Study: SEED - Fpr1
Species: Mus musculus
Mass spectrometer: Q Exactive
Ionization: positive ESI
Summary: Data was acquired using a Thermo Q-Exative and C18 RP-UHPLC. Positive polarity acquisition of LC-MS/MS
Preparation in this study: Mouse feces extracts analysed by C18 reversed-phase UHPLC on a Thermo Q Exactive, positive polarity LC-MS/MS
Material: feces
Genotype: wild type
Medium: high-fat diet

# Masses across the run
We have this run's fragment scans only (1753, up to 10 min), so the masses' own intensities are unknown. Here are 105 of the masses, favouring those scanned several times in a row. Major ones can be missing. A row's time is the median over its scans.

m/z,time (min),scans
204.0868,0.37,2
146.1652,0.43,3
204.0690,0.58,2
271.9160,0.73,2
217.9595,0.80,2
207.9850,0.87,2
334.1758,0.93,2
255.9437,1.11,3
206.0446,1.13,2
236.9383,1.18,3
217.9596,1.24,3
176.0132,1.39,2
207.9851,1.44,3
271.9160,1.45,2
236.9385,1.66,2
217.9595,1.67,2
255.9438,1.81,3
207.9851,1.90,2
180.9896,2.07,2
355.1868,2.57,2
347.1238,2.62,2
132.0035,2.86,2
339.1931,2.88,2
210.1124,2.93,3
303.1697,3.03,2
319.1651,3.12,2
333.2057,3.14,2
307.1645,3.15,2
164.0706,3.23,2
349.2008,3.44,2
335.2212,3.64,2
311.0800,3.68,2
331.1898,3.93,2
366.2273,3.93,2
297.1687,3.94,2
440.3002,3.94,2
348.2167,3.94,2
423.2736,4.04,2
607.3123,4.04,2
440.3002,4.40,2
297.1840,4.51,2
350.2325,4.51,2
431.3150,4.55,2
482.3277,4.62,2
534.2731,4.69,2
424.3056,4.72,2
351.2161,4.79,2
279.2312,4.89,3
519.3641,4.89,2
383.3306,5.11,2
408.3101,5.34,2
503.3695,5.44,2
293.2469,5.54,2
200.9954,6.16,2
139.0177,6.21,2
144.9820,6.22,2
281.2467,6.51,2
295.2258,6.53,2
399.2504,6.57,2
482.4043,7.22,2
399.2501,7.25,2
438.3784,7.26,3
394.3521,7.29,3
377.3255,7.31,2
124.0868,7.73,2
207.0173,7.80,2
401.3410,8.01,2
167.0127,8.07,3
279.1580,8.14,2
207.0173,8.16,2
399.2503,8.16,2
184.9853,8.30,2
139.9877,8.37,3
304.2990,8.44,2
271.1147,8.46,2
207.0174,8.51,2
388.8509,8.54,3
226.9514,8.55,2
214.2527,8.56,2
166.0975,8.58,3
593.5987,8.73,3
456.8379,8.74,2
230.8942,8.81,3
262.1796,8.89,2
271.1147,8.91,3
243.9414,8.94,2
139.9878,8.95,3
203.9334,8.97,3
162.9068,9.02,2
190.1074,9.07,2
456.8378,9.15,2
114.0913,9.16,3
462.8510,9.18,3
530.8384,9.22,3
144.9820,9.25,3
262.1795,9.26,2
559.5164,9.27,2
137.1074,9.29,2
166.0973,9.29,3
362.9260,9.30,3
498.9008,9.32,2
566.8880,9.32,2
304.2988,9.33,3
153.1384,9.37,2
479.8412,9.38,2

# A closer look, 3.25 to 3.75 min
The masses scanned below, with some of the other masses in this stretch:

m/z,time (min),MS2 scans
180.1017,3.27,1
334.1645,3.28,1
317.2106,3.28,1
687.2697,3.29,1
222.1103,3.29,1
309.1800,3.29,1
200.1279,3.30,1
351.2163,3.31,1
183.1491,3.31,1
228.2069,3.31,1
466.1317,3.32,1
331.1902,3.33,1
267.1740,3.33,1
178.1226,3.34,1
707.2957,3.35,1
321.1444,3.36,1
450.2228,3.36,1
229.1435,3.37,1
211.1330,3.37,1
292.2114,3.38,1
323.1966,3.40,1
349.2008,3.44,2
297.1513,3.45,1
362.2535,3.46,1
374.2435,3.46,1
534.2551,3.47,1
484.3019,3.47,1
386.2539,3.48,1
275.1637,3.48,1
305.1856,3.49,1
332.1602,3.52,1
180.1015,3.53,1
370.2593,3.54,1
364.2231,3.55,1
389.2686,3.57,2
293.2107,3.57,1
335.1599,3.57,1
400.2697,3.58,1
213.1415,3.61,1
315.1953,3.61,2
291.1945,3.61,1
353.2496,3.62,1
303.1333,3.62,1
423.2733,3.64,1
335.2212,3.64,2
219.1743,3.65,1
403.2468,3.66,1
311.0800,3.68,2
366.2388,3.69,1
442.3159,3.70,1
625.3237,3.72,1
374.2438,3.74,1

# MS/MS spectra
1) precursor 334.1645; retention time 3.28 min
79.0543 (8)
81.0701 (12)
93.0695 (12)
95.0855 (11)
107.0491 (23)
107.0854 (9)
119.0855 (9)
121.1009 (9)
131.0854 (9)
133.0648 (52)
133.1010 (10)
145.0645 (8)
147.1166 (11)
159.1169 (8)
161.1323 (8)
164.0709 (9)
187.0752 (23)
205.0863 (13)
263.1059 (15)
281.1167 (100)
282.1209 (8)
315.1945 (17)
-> Likely formula C18H20O5 ([M+NH4]+, ion C18H24NO5+). Confidence 0.94.
Assigned peaks: 79.0543 C6H7+; 81.0701 C6H9+; 93.0695 C7H9+; 95.0855 C7H11+; 107.0491 C7H7O+; 107.0854 C8H11+; 119.0855 C9H11+; 121.1009 C9H13+; 131.0854 C10H11+; 133.0648 C9H9O+; 133.1010 C10H13+; 145.0645 C10H9O+; 147.1166 C11H15+; 159.1169 C12H15+; 161.1323 C12H17+; 164.0709 C9H10NO2+; 187.0752 C12H11O2+; 205.0863 C12H13O3+; 263.1059 C18H15O2+; 281.1167 C18H17O3+ (2 H2O + NH3 lost)

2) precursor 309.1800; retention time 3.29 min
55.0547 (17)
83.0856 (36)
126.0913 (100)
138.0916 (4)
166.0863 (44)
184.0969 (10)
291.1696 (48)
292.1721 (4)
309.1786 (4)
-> Formula C16H24N2O4 ([M+H]+), rings plus double bonds: 6. No structure assigned.
Assigned peaks: 55.0547 C4H7+; 83.0856 C6H11+; 126.0913 C7H12NO+; 138.0916 C8H12NO+; 166.0863 C9H12NO2+; 184.0969 C9H14NO3+; 291.1696 C16H23N2O3+ (H2O lost); 309.1786 C16H25N2O4+ precursor

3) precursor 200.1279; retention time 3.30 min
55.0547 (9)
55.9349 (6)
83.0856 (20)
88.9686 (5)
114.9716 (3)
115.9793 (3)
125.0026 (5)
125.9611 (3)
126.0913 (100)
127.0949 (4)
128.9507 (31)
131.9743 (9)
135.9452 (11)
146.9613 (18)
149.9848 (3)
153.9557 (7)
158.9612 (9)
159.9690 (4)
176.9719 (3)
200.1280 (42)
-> Likely formula C10H17NO3 ([M+H]+, ion C10H18NO3+). Confidence 0.84.
Assigned peaks: 55.0547 C4H7+; 83.0856 C6H11+; 126.0913 C7H12NO+ (C3H6O2 lost); 200.1280 C10H18NO3+ precursor

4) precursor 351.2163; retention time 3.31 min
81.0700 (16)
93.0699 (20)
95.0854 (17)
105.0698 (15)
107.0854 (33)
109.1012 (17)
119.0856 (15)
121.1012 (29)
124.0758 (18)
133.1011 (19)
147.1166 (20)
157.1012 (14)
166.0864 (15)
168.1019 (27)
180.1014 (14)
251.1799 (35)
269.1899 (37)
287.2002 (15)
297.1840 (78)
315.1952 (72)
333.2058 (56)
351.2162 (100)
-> Likely formula C20H30O5 ([M+H]+, ion C20H31O5+). Confidence 0.89.
Assigned peaks: 81.0700 C6H9+; 93.0699 C7H9+; 95.0854 C7H11+; 105.0698 C8H9+; 107.0854 C8H11+; 109.1012 C8H13+; 119.0856 C9H11+; 121.1012 C9H13+; 133.1011 C10H13+; 147.1166 C11H15+; 157.1012 C12H13+; 251.1799 C19H23+; 269.1899 C19H25O+; 287.2002 C19H27O2+ (CH2O2 + H2O lost); 297.1840 C20H25O2+ (3 H2O lost); 315.1952 C20H27O3+ (2 H2O lost); 333.2058 C20H29O4+ (H2O lost); 351.2162 C20H31O5+ precursor
Possible structures for C20H30O5 [M+H]+ (probability): CC12CCC(O)CC1CCC1C2C(=O)CC2(C)C1CCC2(O)C(=O)O (in silico) (7%); CC12CCC3C4(CCC5(O)CC(O)CCC35CO4)C1CCC2C(=O)O (3%); not listed (90%)

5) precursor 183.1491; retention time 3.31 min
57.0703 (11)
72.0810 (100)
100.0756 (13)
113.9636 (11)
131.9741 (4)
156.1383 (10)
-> Ion formula C10H19N2O+; adduct and structure open. Confidence 1.00.
Assigned peaks: 57.0703 C4H9+; 72.0810 C4H10N+; 100.0756 C5H10NO+ (C5H9N lost); 156.1383 C9H18NO+ (HCN lost)

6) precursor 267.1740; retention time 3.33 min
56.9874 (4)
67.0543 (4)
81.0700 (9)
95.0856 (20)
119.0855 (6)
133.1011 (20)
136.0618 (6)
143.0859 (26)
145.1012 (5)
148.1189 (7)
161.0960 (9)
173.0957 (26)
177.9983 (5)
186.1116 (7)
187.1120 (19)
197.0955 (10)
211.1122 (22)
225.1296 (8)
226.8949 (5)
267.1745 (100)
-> Ion formula C19H23O+; adduct and structure open. Confidence 0.98.
Assigned peaks: 67.0543 C5H7+; 81.0700 C6H9+; 95.0856 C7H11+; 119.0855 C9H11+; 133.1011 C10H13+; 143.0859 C11H11+; 145.1012 C11H13+; 161.0960 C11H13O+; 173.0957 C12H13O+ (C7H10 lost); 187.1120 C13H15O+ (C6H8 lost); 197.0955 C14H13O+ (C5H10 lost); 211.1122 C15H15O+ (C4H8 lost); 267.1745 C19H23O+ precursor

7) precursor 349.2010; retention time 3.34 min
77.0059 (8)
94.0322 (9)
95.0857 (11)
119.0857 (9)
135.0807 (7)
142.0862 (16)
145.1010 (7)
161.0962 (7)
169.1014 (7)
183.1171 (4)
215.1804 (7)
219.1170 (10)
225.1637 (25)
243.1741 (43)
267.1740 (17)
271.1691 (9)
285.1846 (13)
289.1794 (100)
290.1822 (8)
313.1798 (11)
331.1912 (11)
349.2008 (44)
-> Likely formula C20H28O5 ([M+H]+, ion C20H29O5+). Confidence 0.86.
Assigned peaks: 95.0857 C7H11+; 119.0857 C9H11+; 135.0807 C9H11O+; 145.1010 C11H13+; 161.0962 C11H13O+; 169.1014 C13H13+; 183.1171 C14H15+; 215.1804 C16H23+; 219.1170 C17H15+; 225.1637 C17H21+; 243.1741 C17H23O+; 267.1740 C19H23O+; 271.1691 C18H23O2+ (C2H6O3 lost); 285.1846 C19H25O2+ (CH2O2 + H2O lost); 289.1794 C18H25O3+ (C2H4O2 lost); 313.1798 C20H25O3+ (2 H2O lost); 331.1912 C20H27O4+ (H2O lost); 349.2008 C20H29O5+ precursor
Possible structures for C20H28O5 [M+H]+ (probability): CC(=O)OC1CCC2(C)C(C1)CC1OC3OC(=O)C4(C)CCC2C1C34 (5%); Gibberellin A53, C=C1CC23CC1(O)CCC2C1(C)CCCC(C)(C(=O)O)C1C3C(=O)O (5%); not listed (90%)

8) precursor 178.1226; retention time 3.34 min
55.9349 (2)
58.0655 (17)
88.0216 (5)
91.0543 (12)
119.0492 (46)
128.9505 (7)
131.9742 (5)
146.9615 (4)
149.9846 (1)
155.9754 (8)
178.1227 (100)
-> Ion formula C11H16NO+; adduct and structure open. Confidence 1.00.
Assigned peaks: 58.0655 C3H8N+; 91.0543 C7H7+ (C4H9NO lost); 119.0492 C8H7O+ (C3H9N lost); 178.1227 C11H16NO+ precursor
Possible structures for C11H16NO [M]+ (probability): (2-formylphenyl)methyl-trimethylazanium, C[N+](C)(C)Cc1ccccc1C=O (28%); trimethyl(phenacyl)azanium, C[N+](C)(C)CC(=O)c1ccccc1 (17%); (3-formylphenyl)methyl-trimethylazanium, C[N+](C)(C)Cc1cccc(C=O)c1 (11%); (4-formylphenyl)methyl-trimethylazanium, C[N+](C)(C)Cc1ccc(C=O)cc1 (7%); not listed (37%)

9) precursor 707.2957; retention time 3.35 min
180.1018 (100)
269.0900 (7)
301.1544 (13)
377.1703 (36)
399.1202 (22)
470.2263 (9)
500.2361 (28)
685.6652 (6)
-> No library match. Formula candidates: C41H43N2O9+, score 0.15.

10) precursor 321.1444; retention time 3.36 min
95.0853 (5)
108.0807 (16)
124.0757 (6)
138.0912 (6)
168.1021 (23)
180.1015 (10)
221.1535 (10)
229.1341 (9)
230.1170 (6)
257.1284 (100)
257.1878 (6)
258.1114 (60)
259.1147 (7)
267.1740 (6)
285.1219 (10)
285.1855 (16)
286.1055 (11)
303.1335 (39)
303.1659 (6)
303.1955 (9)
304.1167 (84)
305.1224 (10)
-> Ion formula C16H21N2O5+; adduct and structure open. Confidence 1.00.
Assigned peaks: 95.0853 C7H11+; 108.0807 C7H10N+; 124.0757 C7H10NO+; 138.0912 C8H12NO+; 168.1021 C9H14NO2+; 180.1015 C10H14NO2+; 221.1535 C14H21O2+ (C2N2O3 lost); 229.1341 C14H17N2O+ (C2H4O4 lost); 230.1170 C14H16NO2+ (C2H5NO3 lost); 257.1284 C15H17N2O2+ (CH2O2 + H2O lost); 258.1114 C15H16NO3+ (CH5NO2 lost); 303.1335 C16H19N2O4+ (H2O lost); 304.1167 C16H18NO5+ (NH3 lost)

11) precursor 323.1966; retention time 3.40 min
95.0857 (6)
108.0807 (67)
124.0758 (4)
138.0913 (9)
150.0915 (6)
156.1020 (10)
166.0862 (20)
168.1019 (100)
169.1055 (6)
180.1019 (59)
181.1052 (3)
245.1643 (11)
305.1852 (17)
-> Best ion formula, uncertain: C17H27N2O4+. Confidence 0.64.
Assigned peaks: 95.0857 C7H11+; 108.0807 C7H10N+; 124.0758 C7H10NO+; 138.0913 C8H12NO+; 150.0915 C9H12NO+; 156.1020 C8H14NO2+; 166.0862 C9H12NO2+; 168.1019 C9H14NO2+; 180.1019 C10H14NO2+; 245.1643 C15H21N2O+ (C2H6O3 lost); 305.1852 C17H25N2O3+ (H2O lost)

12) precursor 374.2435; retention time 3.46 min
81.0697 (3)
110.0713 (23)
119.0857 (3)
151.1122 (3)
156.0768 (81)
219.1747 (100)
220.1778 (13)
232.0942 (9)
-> Likely formula C21H31N3O3 ([M+H]+, ion C21H32N3O3+). Confidence 0.97. Likely class: Carboxylic acids and derivatives.
Assigned peaks: 110.0713 C5H8N3+; 156.0768 C6H10N3O2+; 219.1747 C15H23O+
Possible structures for C21H31N3O3 [M+H]+ (probability): CC(C)(C)c1cc(CNC(Cc2cnc[nH]2)C(=O)O)cc(C(C)(C)C)c1O (in silico) (20%); not listed (80%)

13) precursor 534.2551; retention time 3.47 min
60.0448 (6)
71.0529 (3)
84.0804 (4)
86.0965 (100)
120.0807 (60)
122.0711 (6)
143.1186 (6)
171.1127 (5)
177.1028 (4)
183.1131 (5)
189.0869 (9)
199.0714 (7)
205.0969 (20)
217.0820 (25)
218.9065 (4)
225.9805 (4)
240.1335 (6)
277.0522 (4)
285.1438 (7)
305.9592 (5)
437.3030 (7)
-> Best ion formula, uncertain: C25H36N5O8+. Confidence 0.73.
Assigned peaks: 60.0448 C2H6NO+; 86.0965 C5H12N+; 120.0807 C8H10N+; 122.0711 C6H8N3+; 143.1186 C7H15N2O+; 171.1127 C8H15N2O2+; 177.1028 C10H13N2O+; 183.1131 C9H15N2O2+; 189.0869 C7H13N2O4+; 199.0714 C8H11N2O4+; 205.0969 C11H13N2O2+; 217.0820 C8H13N2O5+; 240.1335 C11H18N3O3+; 285.1438 C13H21N2O5+

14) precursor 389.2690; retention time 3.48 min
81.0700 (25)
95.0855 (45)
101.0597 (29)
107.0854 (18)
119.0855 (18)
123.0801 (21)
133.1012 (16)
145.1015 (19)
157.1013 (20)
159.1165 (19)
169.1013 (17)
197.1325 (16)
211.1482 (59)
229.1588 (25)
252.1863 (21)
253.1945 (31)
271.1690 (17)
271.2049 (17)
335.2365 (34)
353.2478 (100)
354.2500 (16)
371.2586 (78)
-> Ion formula C24H37O4+; adduct and structure open. Confidence 1.00. Likely class: Steroids and steroid derivatives.
Assigned peaks: 81.0700 C6H9+; 95.0855 C7H11+; 101.0597 C5H9O2+; 107.0854 C8H11+; 119.0855 C9H11+; 123.0801 C8H11O+; 133.1012 C10H13+; 145.1015 C11H13+; 157.1013 C12H13+; 159.1165 C12H15+; 169.1013 C13H13+; 197.1325 C15H17+; 211.1482 C16H19+; 229.1588 C16H21O+; 252.1863 C19H24+•; 253.1945 C19H25+; 271.1690 C18H23O2+; 271.2049 C19H27O+; 335.2365 C24H31O+ (3 H2O lost); 353.2478 C24H33O2+ (2 H2O lost); 371.2586 C24H35O3+ (H2O lost)

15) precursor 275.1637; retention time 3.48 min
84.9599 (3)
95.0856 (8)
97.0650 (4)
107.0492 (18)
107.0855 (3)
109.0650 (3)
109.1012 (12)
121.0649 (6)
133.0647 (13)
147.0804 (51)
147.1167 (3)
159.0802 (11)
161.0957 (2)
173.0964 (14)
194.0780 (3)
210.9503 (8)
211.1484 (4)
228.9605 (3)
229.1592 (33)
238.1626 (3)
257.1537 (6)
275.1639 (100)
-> Ion formula C17H23O3+; adduct and structure open. Confidence 1.00. Likely class: Prenol lipids.
Assigned peaks: 95.0856 C7H11+; 97.0650 C6H9O+; 107.0492 C7H7O+; 107.0855 C8H11+; 109.0650 C7H9O+; 109.1012 C8H13+; 121.0649 C8H9O+; 133.0647 C9H9O+; 147.0804 C10H11O+; 147.1167 C11H15+; 159.0802 C11H11O+; 161.0957 C11H13O+; 173.0964 C12H13O+; 211.1484 C16H19+ (CH2O2 + H2O lost); 229.1592 C16H21O+ (CH2O2 lost); 257.1537 C17H21O2+ (H2O lost); 275.1639 C17H23O3+ precursor

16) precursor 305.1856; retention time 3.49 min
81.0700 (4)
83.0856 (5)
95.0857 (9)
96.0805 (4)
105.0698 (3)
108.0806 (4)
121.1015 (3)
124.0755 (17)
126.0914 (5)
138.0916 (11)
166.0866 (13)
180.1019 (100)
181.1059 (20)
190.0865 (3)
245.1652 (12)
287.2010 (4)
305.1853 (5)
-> Ion formula C17H25N2O3+; adduct and structure open. Confidence 0.98.
Assigned peaks: 83.0856 C6H11+; 95.0857 C7H11+; 96.0805 C6H10N+; 124.0755 C7H10NO+; 126.0914 C7H12NO+; 138.0916 C8H12NO+; 166.0866 C9H12NO2+; 180.1019 C10H14NO2+; 245.1652 C15H21N2O+ (C2H4O2 lost); 305.1853 C17H25N2O3+ precursor

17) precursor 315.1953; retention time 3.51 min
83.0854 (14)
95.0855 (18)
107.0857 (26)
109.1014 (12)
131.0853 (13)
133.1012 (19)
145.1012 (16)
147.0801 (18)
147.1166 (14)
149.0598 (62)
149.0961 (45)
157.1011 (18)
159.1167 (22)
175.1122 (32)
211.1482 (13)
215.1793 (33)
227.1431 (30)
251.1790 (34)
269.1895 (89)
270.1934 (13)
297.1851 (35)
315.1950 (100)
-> Ion formula C20H27O3+; adduct and structure open. Confidence 1.00.
Assigned peaks: 83.0854 C6H11+; 95.0855 C7H11+; 107.0857 C8H11+; 109.1014 C8H13+; 131.0853 C10H11+; 133.1012 C10H13+; 145.1012 C11H13+; 147.0801 C10H11O+; 147.1166 C11H15+; 149.0598 C9H9O2+; 149.0961 C10H13O+; 157.1011 C12H13+; 159.1167 C12H15+; 175.1122 C12H15O+; 211.1482 C16H19+; 215.1793 C16H23+; 227.1431 C16H19O+ (C4H8O2 lost); 251.1790 C19H23+ (CH2O2 + H2O lost); 269.1895 C19H25O+ (CH2O2 lost); 297.1851 C20H25O2+ (H2O lost); 315.1950 C20H27O3+ precursor

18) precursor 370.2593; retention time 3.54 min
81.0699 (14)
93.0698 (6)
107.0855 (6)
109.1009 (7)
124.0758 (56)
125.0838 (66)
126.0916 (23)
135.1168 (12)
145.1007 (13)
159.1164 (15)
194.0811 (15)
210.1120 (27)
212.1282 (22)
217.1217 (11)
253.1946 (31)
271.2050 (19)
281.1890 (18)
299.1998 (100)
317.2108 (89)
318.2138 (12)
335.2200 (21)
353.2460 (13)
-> Ion formula C20H36NO5+; adduct and structure open. Confidence 0.96.
Assigned peaks: 81.0699 C6H9+; 93.0698 C7H9+; 107.0855 C8H11+; 109.1009 C8H13+; 135.1168 C10H15+; 145.1007 C11H13+; 159.1164 C12H15+; 194.0811 C10H12NO3+; 210.1120 C11H16NO3+; 212.1282 C11H18NO3+; 253.1946 C19H25+; 271.2050 C19H27O+; 281.1890 C20H25O+; 299.1998 C20H27O2+; 317.2108 C20H29O3+ (2 H2O + NH3 lost)

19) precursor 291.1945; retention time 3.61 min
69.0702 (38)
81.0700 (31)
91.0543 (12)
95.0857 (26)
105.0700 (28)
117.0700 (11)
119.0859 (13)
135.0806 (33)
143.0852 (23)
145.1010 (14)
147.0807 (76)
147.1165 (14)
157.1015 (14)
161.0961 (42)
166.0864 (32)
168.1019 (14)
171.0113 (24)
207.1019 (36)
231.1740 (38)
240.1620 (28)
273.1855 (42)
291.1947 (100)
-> Best ion formula, uncertain: C18H27O3+. Confidence 0.77.
Assigned peaks: 69.0702 C5H9+; 81.0700 C6H9+; 91.0543 C7H7+; 95.0857 C7H11+; 105.0700 C8H9+; 117.0700 C9H9+; 119.0859 C9H11+; 135.0806 C9H11O+; 143.0852 C11H11+; 145.1010 C11H13+; 147.0807 C10H11O+; 147.1165 C11H15+; 157.1015 C12H13+; 161.0961 C11H13O+; 207.1019 C12H15O3+ (C6H12 lost); 231.1740 C16H23O+ (C2H4O2 lost); 273.1855 C18H25O2+ (H2O lost); 291.1947 C18H27O3+ precursor

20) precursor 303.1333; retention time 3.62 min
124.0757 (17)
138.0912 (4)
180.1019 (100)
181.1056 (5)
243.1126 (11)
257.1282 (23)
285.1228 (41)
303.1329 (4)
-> Ion formula C16H19N2O4+; adduct and structure open. Confidence 0.99.
Assigned peaks: 124.0757 C7H10NO+; 138.0912 C8H12NO+; 180.1019 C10H14NO2+; 243.1126 C14H15N2O2+ (C2H4O2 lost); 257.1282 C15H17N2O2+ (CH2O2 lost); 285.1228 C16H17N2O3+ (H2O lost); 303.1329 C16H19N2O4+ precursor

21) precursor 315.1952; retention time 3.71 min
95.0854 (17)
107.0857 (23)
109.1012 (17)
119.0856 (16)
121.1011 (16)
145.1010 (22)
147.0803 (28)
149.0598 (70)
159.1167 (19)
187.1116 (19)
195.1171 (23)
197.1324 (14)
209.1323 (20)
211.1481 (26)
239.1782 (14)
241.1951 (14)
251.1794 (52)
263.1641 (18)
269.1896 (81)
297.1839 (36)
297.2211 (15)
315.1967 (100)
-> Ion formula C20H27O3+; adduct and structure open. Confidence 1.00.
Assigned peaks: 95.0854 C7H11+; 107.0857 C8H11+; 109.1012 C8H13+; 119.0856 C9H11+; 121.1011 C9H13+; 145.1010 C11H13+; 147.0803 C10H11O+; 149.0598 C9H9O2+; 159.1167 C12H15+; 187.1116 C13H15O+; 195.1171 C15H15+; 197.1324 C15H17+; 209.1323 C16H17+; 211.1481 C16H19+; 241.1951 C18H25+ (C2H2O3 lost); 251.1794 C19H23+ (CH2O2 + H2O lost); 263.1641 C16H23O3+ (C4H4 lost); 269.1896 C19H25O+ (CH2O2 lost); 297.1839 C20H25O2+ (H2O lost); 315.1967 C20H27O3+ precursor

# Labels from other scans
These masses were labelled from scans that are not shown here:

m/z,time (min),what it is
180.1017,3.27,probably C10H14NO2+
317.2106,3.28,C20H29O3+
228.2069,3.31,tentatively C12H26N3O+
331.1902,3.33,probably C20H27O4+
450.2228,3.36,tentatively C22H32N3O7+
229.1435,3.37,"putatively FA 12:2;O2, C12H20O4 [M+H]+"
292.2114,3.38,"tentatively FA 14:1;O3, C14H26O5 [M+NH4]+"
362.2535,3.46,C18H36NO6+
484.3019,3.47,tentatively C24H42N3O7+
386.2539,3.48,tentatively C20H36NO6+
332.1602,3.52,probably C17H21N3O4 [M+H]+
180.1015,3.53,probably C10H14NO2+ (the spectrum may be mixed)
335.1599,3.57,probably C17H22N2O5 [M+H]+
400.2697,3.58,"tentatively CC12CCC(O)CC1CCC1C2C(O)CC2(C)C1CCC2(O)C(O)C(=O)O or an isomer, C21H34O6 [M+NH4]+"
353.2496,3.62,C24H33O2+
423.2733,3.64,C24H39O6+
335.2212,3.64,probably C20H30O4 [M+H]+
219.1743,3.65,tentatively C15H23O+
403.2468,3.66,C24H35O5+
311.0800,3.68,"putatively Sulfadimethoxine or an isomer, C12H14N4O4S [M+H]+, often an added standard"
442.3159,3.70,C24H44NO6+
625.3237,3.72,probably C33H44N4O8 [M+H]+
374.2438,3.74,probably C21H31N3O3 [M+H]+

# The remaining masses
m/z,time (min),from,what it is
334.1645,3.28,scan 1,probably C18H20O5 [M+NH4]+
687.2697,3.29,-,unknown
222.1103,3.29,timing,probably [M+Na]+ of the molecule that gives 200.1279 (C10H17NO3)
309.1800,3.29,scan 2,probably C16H24N2O4 [M+H]+
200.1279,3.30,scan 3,probably C10H17NO3 [M+H]+
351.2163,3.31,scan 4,probably C20H30O5 [M+H]+
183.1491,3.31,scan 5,C10H19N2O+
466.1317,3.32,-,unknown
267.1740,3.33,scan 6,C19H23O+
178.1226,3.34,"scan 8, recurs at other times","C11H16NO+ (perhaps background, or a peak's tail)"
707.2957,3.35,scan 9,unknown
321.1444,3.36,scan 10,C16H21N2O5+
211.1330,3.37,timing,probably [M+H-H2O]+ of the molecule that gives 229.1435 (putatively FA 12:2;O2)
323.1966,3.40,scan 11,tentatively C17H27N2O4+
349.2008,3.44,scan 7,probably C20H28O5 [M+H]+
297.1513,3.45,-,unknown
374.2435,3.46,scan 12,probably C21H31N3O3 [M+H]+
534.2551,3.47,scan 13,tentatively C25H36N5O8+
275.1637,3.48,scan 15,C17H23O3+
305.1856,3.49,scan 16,C17H25N2O3+
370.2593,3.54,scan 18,C20H36NO5+
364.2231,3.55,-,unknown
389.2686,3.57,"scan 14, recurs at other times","C24H37O4+ (perhaps background, or a peak's tail)"
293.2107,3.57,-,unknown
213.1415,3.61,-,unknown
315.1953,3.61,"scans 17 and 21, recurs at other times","C20H27O3+ (perhaps background, or a peak's tail)"
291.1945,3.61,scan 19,tentatively C18H27O3+
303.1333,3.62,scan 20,C16H19N2O4+
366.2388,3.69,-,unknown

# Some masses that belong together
- At 3.30 min, 2 masses probably come from one molecule, C10H17NO3: 200.1279 [M+H]+ and 222.1103 [M+Na]+.
- At 3.37 min, 2 masses probably come from one molecule, putatively FA 12:2;O2 (C12H20O4): 229.1435 [M+H]+ and 211.1330 [M+H-H2O]+.